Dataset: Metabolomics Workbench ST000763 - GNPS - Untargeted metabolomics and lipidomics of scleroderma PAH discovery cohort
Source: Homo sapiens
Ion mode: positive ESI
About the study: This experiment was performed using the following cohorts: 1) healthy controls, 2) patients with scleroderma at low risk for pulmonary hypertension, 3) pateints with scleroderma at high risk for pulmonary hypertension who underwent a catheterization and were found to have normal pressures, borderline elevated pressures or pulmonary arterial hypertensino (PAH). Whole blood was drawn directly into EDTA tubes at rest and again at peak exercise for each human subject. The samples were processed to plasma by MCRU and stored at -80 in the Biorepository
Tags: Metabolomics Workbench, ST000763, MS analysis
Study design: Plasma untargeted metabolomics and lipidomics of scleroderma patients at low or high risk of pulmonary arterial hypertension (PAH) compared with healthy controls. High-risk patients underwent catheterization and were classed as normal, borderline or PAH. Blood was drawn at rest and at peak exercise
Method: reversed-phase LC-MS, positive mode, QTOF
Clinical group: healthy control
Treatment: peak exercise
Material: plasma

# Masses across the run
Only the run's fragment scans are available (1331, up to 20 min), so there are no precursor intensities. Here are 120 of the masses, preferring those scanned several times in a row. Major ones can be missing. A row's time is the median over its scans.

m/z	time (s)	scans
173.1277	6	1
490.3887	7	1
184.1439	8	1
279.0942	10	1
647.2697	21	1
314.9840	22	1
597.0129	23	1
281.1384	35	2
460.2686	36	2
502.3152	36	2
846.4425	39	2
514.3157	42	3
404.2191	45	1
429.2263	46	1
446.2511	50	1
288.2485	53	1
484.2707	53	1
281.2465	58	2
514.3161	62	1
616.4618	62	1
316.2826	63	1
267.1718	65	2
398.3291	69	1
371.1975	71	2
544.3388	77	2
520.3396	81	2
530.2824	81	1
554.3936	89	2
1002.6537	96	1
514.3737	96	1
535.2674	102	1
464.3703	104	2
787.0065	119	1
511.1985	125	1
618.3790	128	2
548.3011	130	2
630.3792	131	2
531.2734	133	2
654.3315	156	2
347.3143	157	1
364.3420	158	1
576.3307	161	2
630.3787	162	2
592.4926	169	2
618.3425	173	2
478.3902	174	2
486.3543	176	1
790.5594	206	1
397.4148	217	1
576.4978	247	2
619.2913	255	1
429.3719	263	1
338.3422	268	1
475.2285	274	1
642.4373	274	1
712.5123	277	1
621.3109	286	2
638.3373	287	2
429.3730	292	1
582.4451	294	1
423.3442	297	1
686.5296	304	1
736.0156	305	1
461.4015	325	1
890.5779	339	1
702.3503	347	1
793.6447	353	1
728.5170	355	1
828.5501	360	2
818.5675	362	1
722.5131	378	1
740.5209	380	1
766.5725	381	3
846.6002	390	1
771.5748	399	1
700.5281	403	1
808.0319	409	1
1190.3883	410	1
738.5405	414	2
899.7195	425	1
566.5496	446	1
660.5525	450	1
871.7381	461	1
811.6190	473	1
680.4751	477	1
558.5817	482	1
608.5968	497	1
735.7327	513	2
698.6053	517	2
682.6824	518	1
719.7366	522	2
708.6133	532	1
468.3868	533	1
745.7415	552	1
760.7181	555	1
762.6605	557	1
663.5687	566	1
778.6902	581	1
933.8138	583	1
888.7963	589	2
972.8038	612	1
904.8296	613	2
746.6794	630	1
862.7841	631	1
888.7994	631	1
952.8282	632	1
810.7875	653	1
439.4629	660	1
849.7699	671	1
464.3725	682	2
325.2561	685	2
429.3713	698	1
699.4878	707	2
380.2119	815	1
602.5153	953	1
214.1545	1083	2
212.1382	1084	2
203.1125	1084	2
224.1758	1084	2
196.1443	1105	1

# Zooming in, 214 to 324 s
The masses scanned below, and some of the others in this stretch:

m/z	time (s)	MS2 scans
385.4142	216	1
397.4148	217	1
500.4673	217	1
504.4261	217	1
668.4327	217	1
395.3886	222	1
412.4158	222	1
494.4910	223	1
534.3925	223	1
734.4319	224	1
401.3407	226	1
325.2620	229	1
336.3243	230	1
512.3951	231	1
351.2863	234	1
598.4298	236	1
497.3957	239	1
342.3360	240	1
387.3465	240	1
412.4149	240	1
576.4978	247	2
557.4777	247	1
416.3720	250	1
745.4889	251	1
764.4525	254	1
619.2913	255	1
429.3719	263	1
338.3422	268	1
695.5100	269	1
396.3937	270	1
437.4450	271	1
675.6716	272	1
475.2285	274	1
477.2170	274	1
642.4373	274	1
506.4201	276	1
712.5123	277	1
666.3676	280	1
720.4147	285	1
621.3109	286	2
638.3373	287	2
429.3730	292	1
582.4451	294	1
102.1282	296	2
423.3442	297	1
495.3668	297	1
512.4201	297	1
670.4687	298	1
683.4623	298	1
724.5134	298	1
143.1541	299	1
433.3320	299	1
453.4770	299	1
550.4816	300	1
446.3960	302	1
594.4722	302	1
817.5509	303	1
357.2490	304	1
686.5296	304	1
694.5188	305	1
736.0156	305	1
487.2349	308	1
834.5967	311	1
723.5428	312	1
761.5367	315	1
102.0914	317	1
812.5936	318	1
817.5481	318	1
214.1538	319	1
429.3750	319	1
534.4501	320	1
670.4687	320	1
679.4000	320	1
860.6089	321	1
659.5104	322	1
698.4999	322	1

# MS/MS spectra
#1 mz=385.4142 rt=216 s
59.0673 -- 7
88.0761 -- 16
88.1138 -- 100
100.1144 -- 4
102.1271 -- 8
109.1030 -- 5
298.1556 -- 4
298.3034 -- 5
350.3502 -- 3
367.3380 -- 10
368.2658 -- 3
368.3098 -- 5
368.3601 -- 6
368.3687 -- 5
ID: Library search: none. No formula scored well. By mass alone: 102.1271 C6H16N+, 88.0761 C4H10NO+.

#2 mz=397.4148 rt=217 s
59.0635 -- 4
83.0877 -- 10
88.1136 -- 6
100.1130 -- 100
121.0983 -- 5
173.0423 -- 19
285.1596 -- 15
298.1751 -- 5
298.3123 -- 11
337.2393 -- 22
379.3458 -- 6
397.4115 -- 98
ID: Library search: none. Ranked ion formulas (unconfirmed): C25H53N2O+, score 0.17. By mass alone: 100.1130 C6H14N+.

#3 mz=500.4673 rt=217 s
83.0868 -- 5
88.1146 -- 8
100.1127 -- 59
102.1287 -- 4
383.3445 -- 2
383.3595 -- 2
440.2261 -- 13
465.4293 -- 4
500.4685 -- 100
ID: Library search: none. Ranked ion formulas (unconfirmed): C30H62NO4+, score 0.77. Under C30H62NO4+: fragments: 465.4293 C30H57O3+, 102.1287 C6H16N+, 100.1127 C6H14N+.

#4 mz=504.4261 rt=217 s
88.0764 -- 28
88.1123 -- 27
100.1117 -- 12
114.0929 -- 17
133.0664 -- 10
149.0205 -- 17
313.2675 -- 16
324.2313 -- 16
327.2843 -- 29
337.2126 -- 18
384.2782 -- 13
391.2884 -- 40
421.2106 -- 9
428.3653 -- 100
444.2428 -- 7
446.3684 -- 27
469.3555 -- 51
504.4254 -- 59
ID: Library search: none. No formula scored well. By mass alone: 100.1117 C6H14N+, 88.1123 C5H14N+, 88.0764 C4H10NO+.

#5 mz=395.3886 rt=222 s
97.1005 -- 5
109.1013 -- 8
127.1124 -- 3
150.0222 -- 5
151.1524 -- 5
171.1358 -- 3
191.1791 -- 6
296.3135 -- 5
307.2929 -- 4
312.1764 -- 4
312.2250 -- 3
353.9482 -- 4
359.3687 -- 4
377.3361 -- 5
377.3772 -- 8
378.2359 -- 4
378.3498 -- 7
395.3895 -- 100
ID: Best ion formula, uncertain: C26H51O2+.

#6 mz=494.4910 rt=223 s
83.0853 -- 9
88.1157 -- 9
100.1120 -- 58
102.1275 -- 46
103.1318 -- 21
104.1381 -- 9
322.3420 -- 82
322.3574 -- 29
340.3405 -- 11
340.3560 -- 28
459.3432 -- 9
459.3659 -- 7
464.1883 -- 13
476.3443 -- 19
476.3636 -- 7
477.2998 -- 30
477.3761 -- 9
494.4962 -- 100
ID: Best ion formula, uncertain: C32H64NO2+. A better scan would help confirm this.

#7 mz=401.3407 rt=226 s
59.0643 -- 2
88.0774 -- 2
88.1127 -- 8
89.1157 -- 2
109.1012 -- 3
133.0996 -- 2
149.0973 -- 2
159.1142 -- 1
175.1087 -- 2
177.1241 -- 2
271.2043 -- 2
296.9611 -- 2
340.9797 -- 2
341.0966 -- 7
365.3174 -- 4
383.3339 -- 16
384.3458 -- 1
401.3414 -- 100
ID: The ion is C27H45O2+.

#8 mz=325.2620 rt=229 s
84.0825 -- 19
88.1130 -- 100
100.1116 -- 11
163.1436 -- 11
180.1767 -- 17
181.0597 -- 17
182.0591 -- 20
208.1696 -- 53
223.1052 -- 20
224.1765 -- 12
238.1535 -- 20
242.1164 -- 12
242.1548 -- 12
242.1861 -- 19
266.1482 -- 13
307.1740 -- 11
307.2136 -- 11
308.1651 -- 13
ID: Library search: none. No formula scored well. By mass alone: 163.1436 C7H19N2O2+, 100.1116 C6H14N+, 88.1130 C5H14N+.

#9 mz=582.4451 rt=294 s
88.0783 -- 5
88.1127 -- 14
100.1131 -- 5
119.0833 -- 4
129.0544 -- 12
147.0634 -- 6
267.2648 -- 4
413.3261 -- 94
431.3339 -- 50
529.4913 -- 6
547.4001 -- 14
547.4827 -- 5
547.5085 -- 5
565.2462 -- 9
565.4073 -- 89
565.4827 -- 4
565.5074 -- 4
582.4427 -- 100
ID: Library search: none. No formula scored well. By mass alone: 100.1131 C6H14N+, 88.1127 C5H14N+.

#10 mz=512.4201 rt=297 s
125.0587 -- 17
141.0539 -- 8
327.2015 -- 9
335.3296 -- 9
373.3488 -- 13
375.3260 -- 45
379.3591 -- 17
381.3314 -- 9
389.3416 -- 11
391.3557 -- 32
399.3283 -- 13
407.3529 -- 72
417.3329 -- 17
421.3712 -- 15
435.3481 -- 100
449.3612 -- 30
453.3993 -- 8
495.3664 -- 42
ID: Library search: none. Ranked ion formulas (unconfirmed): C32H54N3O2+, score 0.17.

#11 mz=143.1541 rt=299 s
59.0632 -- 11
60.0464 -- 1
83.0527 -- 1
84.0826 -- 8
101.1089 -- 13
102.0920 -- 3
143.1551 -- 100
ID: Best ion formula, uncertain: C8H19N2+. This ion alone may not settle the call.

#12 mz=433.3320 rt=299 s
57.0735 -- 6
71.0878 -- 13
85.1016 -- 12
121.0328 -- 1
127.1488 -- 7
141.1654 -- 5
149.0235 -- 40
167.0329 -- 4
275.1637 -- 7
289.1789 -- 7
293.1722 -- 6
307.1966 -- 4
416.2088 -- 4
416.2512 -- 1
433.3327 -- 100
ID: Likely formula C27H44O4 ([M+H]+, ion C27H45O4+). Likely class: Benzene and substituted derivatives. A better scan would help confirm this.
Assigned peaks: m/z 433.3327 C27H45O4+ precursor; m/z 289.1789 C18H25O3+; m/z 275.1637 C17H23O3+; m/z 149.0235 C8H5O3+; m/z 127.1488 C9H19+; m/z 85.1016 C6H13+

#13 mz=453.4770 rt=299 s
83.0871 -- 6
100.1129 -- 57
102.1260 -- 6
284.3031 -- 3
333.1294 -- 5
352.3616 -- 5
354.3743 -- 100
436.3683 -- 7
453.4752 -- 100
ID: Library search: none. Ranked ion formulas (unconfirmed): C29H61N2O+, score 0.37. By mass alone: 100.1129 C6H14N+.

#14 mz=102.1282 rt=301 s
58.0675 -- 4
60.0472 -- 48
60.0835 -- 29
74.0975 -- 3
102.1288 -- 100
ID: Best ion formula, uncertain: C6H16N+.

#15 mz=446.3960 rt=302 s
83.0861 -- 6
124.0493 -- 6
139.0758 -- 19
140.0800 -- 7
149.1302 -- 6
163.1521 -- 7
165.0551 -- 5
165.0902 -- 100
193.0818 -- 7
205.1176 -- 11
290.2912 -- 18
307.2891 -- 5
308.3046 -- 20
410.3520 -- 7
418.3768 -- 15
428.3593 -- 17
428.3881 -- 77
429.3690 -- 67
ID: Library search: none. No formula scored well. Mass differences fit NH3 to 429.3690, H2O to 428.3881. By mass alone: 83.0861 C6H11+.

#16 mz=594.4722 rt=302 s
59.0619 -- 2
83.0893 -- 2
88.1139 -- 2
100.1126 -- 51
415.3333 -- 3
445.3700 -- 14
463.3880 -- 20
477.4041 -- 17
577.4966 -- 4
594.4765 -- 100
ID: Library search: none. Ranked ion formulas (unconfirmed): C35H64NO6+, score 0.51. By mass alone: 100.1126 C6H14N+.

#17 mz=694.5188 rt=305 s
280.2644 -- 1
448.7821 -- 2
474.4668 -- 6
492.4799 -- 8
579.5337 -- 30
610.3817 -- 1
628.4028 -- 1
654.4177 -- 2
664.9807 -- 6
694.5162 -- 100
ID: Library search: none. Ranked ion formulas (unconfirmed): C38H73NNaO8+, score 0.14.

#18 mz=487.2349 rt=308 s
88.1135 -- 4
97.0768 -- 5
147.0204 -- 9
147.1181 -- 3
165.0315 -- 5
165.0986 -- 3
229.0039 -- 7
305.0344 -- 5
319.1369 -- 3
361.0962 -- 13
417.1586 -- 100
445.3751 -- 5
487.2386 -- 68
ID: Likely formula C24H40O6P2 ([M+H]+, ion C24H41O6P2+).
Ranked candidates for C24H40O6P2 [M+H]+: CC(C)(C)COP1OCC2(CO1)COP(Oc1ccc(C(C)(C)C)cc1C(C)(C)C)OC2 (in silico): 0.20; not listed: 0.80
Assigned peaks: m/z 487.2386 C24H41O6P2+ precursor; m/z 417.1586 C19H31O6P2+ loss of C5H10; m/z 361.0962 C15H23O6P2+; m/z 305.0344 C11H15O6P2+; m/z 147.0204 C5H8O3P+

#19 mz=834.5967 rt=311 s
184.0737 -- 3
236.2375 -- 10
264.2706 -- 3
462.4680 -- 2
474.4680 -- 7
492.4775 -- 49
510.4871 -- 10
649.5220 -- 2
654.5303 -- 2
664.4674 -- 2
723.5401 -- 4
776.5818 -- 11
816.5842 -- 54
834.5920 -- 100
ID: A weak lead: Hex2Cer 32:1;O2, C44H83NO13, [M+H]+.
Assigned peaks: m/z 834.5920 C44H84NO13+ precursor; m/z 816.5842 C44H82NO12+ loss of H2O; m/z 723.5401 C42H75O9+; m/z 649.5220 C36H73O9+; m/z 510.4871 C32H64NO3+; m/z 492.4775 C32H62NO2+; m/z 474.4680 C32H60NO+; m/z 236.2375 C16H30N+

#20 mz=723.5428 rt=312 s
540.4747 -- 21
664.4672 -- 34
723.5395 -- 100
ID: A weak lead: SM 34:2;O2, C39H77N2O6P, [M+Na]+.
Assigned peaks: m/z 723.5395 C39H77N2NaO6P+ precursor; m/z 664.4672 C36H68NNaO6P+ loss of C3H9N

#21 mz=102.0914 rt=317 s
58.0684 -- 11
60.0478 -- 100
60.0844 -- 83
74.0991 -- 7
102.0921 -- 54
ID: Best ion formula, uncertain: C5H12NO+.

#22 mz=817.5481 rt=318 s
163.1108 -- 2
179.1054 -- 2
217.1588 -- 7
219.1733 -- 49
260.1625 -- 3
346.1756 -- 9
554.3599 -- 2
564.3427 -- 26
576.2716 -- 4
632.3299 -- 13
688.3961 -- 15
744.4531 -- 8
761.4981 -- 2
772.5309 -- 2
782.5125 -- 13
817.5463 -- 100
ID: Likely formula C48H69N3O7 ([M+NH4]+, ion C48H73N4O7+). Likely class: Benzene and substituted derivatives.
Ranked candidates for C48H69N3O7 [M+NH4]+: CC(C)(C)c1cc(Cn2c(=O)n(Cc3cc(C(C)(C)C)c(O)c(C(C)(C)C)c3)c(=O)n(C(O)c3cc(C(C)(C)C)c(O)c(C(C)(C)C)c3)c2=O)cc(C(C)(C)C)c1O (in silico): 0.12; CC(C)(C)c1cc(Cn2c(=O)n(Cc3cc(C(C)(C)C)c(O)c(C(C)(C)C)c3)c(=O)n(Cc3cc(C(C)(C)C)c(O)c(C(C)(C)CO)c3)c2=O)cc(C(C)(C)C)c1O (in silico): 0.04; not listed: 0.84
Assigned peaks: m/z 817.5463 C48H73N4O7+ precursor; m/z 782.5125 C48H68N3O6+ loss of H2O + NH3; m/z 772.5309 C47H70N3O6+ loss of CH3NO; m/z 688.3961 C40H54N3O7+; m/z 632.3299 C36H46N3O7+; m/z 576.2716 C32H38N3O7+; m/z 564.3427 C33H46N3O5+; m/z 346.1756 C18H24N3O4+; m/z 217.1588 C15H21O+

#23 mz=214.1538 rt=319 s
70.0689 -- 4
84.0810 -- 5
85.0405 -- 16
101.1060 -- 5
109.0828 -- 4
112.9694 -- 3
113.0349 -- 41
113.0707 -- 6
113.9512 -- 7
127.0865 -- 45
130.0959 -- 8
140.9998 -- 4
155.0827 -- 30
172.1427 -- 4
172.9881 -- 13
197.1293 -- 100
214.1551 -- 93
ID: Best ion formula, uncertain: C10H20N3O2+.
Assigned peaks: m/z 214.1551 C10H20N3O2+ precursor; m/z 197.1293 C10H17N2O2+ loss of NH3; m/z 127.0865 C6H11N2O+ loss of C4H9NO; m/z 113.0707 C5H9N2O+; m/z 113.0349 C4H5N2O2+; m/z 85.0405 C3H5N2O+; m/z 84.0810 C5H10N+

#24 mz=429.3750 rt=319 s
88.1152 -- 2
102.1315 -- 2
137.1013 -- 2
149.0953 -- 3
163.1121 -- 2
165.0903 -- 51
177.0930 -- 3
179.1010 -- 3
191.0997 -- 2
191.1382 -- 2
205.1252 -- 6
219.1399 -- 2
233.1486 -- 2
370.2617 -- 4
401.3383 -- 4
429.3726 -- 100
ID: Best ion formula, uncertain: C29H49O2+. A better scan would help confirm this.
Ranked candidates for C29H48O2 [M+H]+: Cc1c(C)c2c(c(C)c1O)C=CC(C)(CCCC(C)CCCC(C)CCCC(C)C)O2: 0.16; C=C(C)C(CCC(C)CCCC(C)C)CCC1(C)CCc2c(C)c(O)c(C)c(C)c2O1: 0.04; not listed: 0.80
Assigned peaks: m/z 429.3726 C29H49O2+ precursor; m/z 165.0903 C10H13O2+; m/z 163.1121 C11H15O+; m/z 149.0953 C10H13O+

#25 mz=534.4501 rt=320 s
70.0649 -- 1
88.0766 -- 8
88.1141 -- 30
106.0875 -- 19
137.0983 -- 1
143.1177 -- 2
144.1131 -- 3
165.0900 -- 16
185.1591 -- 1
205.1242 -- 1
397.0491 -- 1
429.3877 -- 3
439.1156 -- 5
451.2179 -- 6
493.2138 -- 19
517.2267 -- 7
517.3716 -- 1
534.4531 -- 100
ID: Best ion formula, uncertain: C33H60NO4+. A better scan would help confirm this.

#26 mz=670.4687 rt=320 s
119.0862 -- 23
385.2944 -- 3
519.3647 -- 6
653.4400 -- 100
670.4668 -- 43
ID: Likely formula C40H60O7 ([M+NH4]+, ion C40H64NO7+).
Assigned peaks: m/z 670.4668 C40H64NO7+ precursor; m/z 653.4400 C40H61O7+ loss of NH3; m/z 119.0862 C9H11+

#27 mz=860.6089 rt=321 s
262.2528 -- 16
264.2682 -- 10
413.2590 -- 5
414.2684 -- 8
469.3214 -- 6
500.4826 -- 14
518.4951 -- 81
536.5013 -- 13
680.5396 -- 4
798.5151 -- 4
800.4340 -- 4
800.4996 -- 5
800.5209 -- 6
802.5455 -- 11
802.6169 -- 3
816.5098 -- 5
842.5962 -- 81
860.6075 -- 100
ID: A weak lead: Hex2Cer 34:2;O2, C46H85NO13, [M+H]+.
Assigned peaks: m/z 860.6075 C46H86NO13+ precursor; m/z 842.5962 C46H84NO12+ loss of H2O; m/z 802.5455 C43H78O13+•; m/z 536.5013 C34H66NO3+; m/z 518.4951 C34H64NO2+; m/z 500.4826 C34H62NO+; m/z 414.2684 C18H40NO9+; m/z 264.2682 C18H34N+; m/z 262.2528 C18H32N+

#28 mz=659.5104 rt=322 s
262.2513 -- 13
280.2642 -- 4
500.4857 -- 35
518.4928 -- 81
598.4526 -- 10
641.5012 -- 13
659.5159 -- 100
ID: A weak lead: PE-Cer 34:2;O2, C36H71N2O6P, [M+H]+.
Assigned peaks: m/z 659.5159 C36H72N2O6P+ precursor; m/z 641.5012 C36H70N2O5P+ loss of H2O; m/z 518.4928 C34H64NO2+; m/z 500.4857 C34H62NO+; m/z 280.2642 C18H34NO+

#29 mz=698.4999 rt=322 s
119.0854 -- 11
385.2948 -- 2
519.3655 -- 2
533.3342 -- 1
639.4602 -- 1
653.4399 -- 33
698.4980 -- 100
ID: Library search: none. Ranked ion formulas (unconfirmed): C42H68NO7+, score 0.26. By mass alone: 119.0854 C9H11+.

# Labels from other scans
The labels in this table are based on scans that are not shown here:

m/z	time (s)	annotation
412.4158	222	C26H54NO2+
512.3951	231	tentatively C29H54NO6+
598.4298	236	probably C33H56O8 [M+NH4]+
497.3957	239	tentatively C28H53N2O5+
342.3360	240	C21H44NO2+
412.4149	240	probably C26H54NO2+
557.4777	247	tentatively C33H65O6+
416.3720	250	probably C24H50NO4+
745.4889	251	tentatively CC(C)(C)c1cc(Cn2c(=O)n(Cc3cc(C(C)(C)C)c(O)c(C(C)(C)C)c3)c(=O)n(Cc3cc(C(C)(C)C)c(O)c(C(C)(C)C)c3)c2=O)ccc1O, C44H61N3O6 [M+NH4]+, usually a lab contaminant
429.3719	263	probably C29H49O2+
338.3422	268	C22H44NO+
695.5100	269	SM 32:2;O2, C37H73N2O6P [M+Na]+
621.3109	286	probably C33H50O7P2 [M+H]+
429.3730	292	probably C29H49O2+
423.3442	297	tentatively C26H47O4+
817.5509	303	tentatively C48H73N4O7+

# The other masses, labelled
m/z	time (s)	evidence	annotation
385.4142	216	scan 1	unassigned
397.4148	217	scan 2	unassigned
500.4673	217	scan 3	unassigned
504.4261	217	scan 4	unassigned
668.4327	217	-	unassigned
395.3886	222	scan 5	tentatively C26H51O2+
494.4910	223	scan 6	tentatively C32H64NO2+
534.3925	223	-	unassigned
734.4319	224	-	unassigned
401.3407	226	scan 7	probably C27H45O2+
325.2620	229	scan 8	unassigned
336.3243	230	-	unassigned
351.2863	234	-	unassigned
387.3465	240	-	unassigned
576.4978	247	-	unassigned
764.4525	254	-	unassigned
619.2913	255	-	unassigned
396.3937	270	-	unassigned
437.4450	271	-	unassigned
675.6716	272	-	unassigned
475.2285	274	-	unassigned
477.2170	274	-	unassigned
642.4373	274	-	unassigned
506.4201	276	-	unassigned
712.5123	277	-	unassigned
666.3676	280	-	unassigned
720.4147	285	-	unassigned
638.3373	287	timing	probably [M+NH4]+ of the molecule that gives 621.3109 (C33H50O7P2)
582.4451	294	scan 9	unassigned
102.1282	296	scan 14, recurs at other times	tentatively C6H16N+ (perhaps background, or a peak's tail)
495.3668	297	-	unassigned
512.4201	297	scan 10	unassigned
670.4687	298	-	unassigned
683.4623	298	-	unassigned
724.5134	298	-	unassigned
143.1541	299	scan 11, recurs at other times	tentatively C8H19N2+ (perhaps background, or a peak's tail)
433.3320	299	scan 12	probably C27H44O4 [M+H]+
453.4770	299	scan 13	unassigned
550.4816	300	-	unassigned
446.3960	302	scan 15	unassigned
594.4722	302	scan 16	unassigned
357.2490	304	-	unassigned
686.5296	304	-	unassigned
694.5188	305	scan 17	unassigned
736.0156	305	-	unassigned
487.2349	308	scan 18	probably C24H40O6P2 [M+H]+
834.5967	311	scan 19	tentatively Hex2Cer 32:1;O2, C44H83NO13 [M+H]+
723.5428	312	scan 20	tentatively SM 34:2;O2, C39H77N2O6P [M+Na]+
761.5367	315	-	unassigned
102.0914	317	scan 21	tentatively C5H12NO+
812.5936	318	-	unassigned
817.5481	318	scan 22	probably C48H69N3O7 [M+NH4]+
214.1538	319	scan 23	tentatively C10H20N3O2+
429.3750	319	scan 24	tentatively C29H49O2+
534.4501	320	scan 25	tentatively C33H60NO4+
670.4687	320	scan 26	probably C40H60O7 [M+NH4]+
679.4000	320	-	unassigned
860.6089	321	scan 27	tentatively Hex2Cer 34:2;O2, C46H85NO13 [M+H]+
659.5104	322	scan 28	tentatively PE-Cer 34:2;O2, C36H71N2O6P [M+H]+
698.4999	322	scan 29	unassigned

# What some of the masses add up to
- At 286 s, 2 masses probably come from one molecule, C33H50O7P2: 621.3109 [M+H]+ and 638.3373 [M+NH4]+.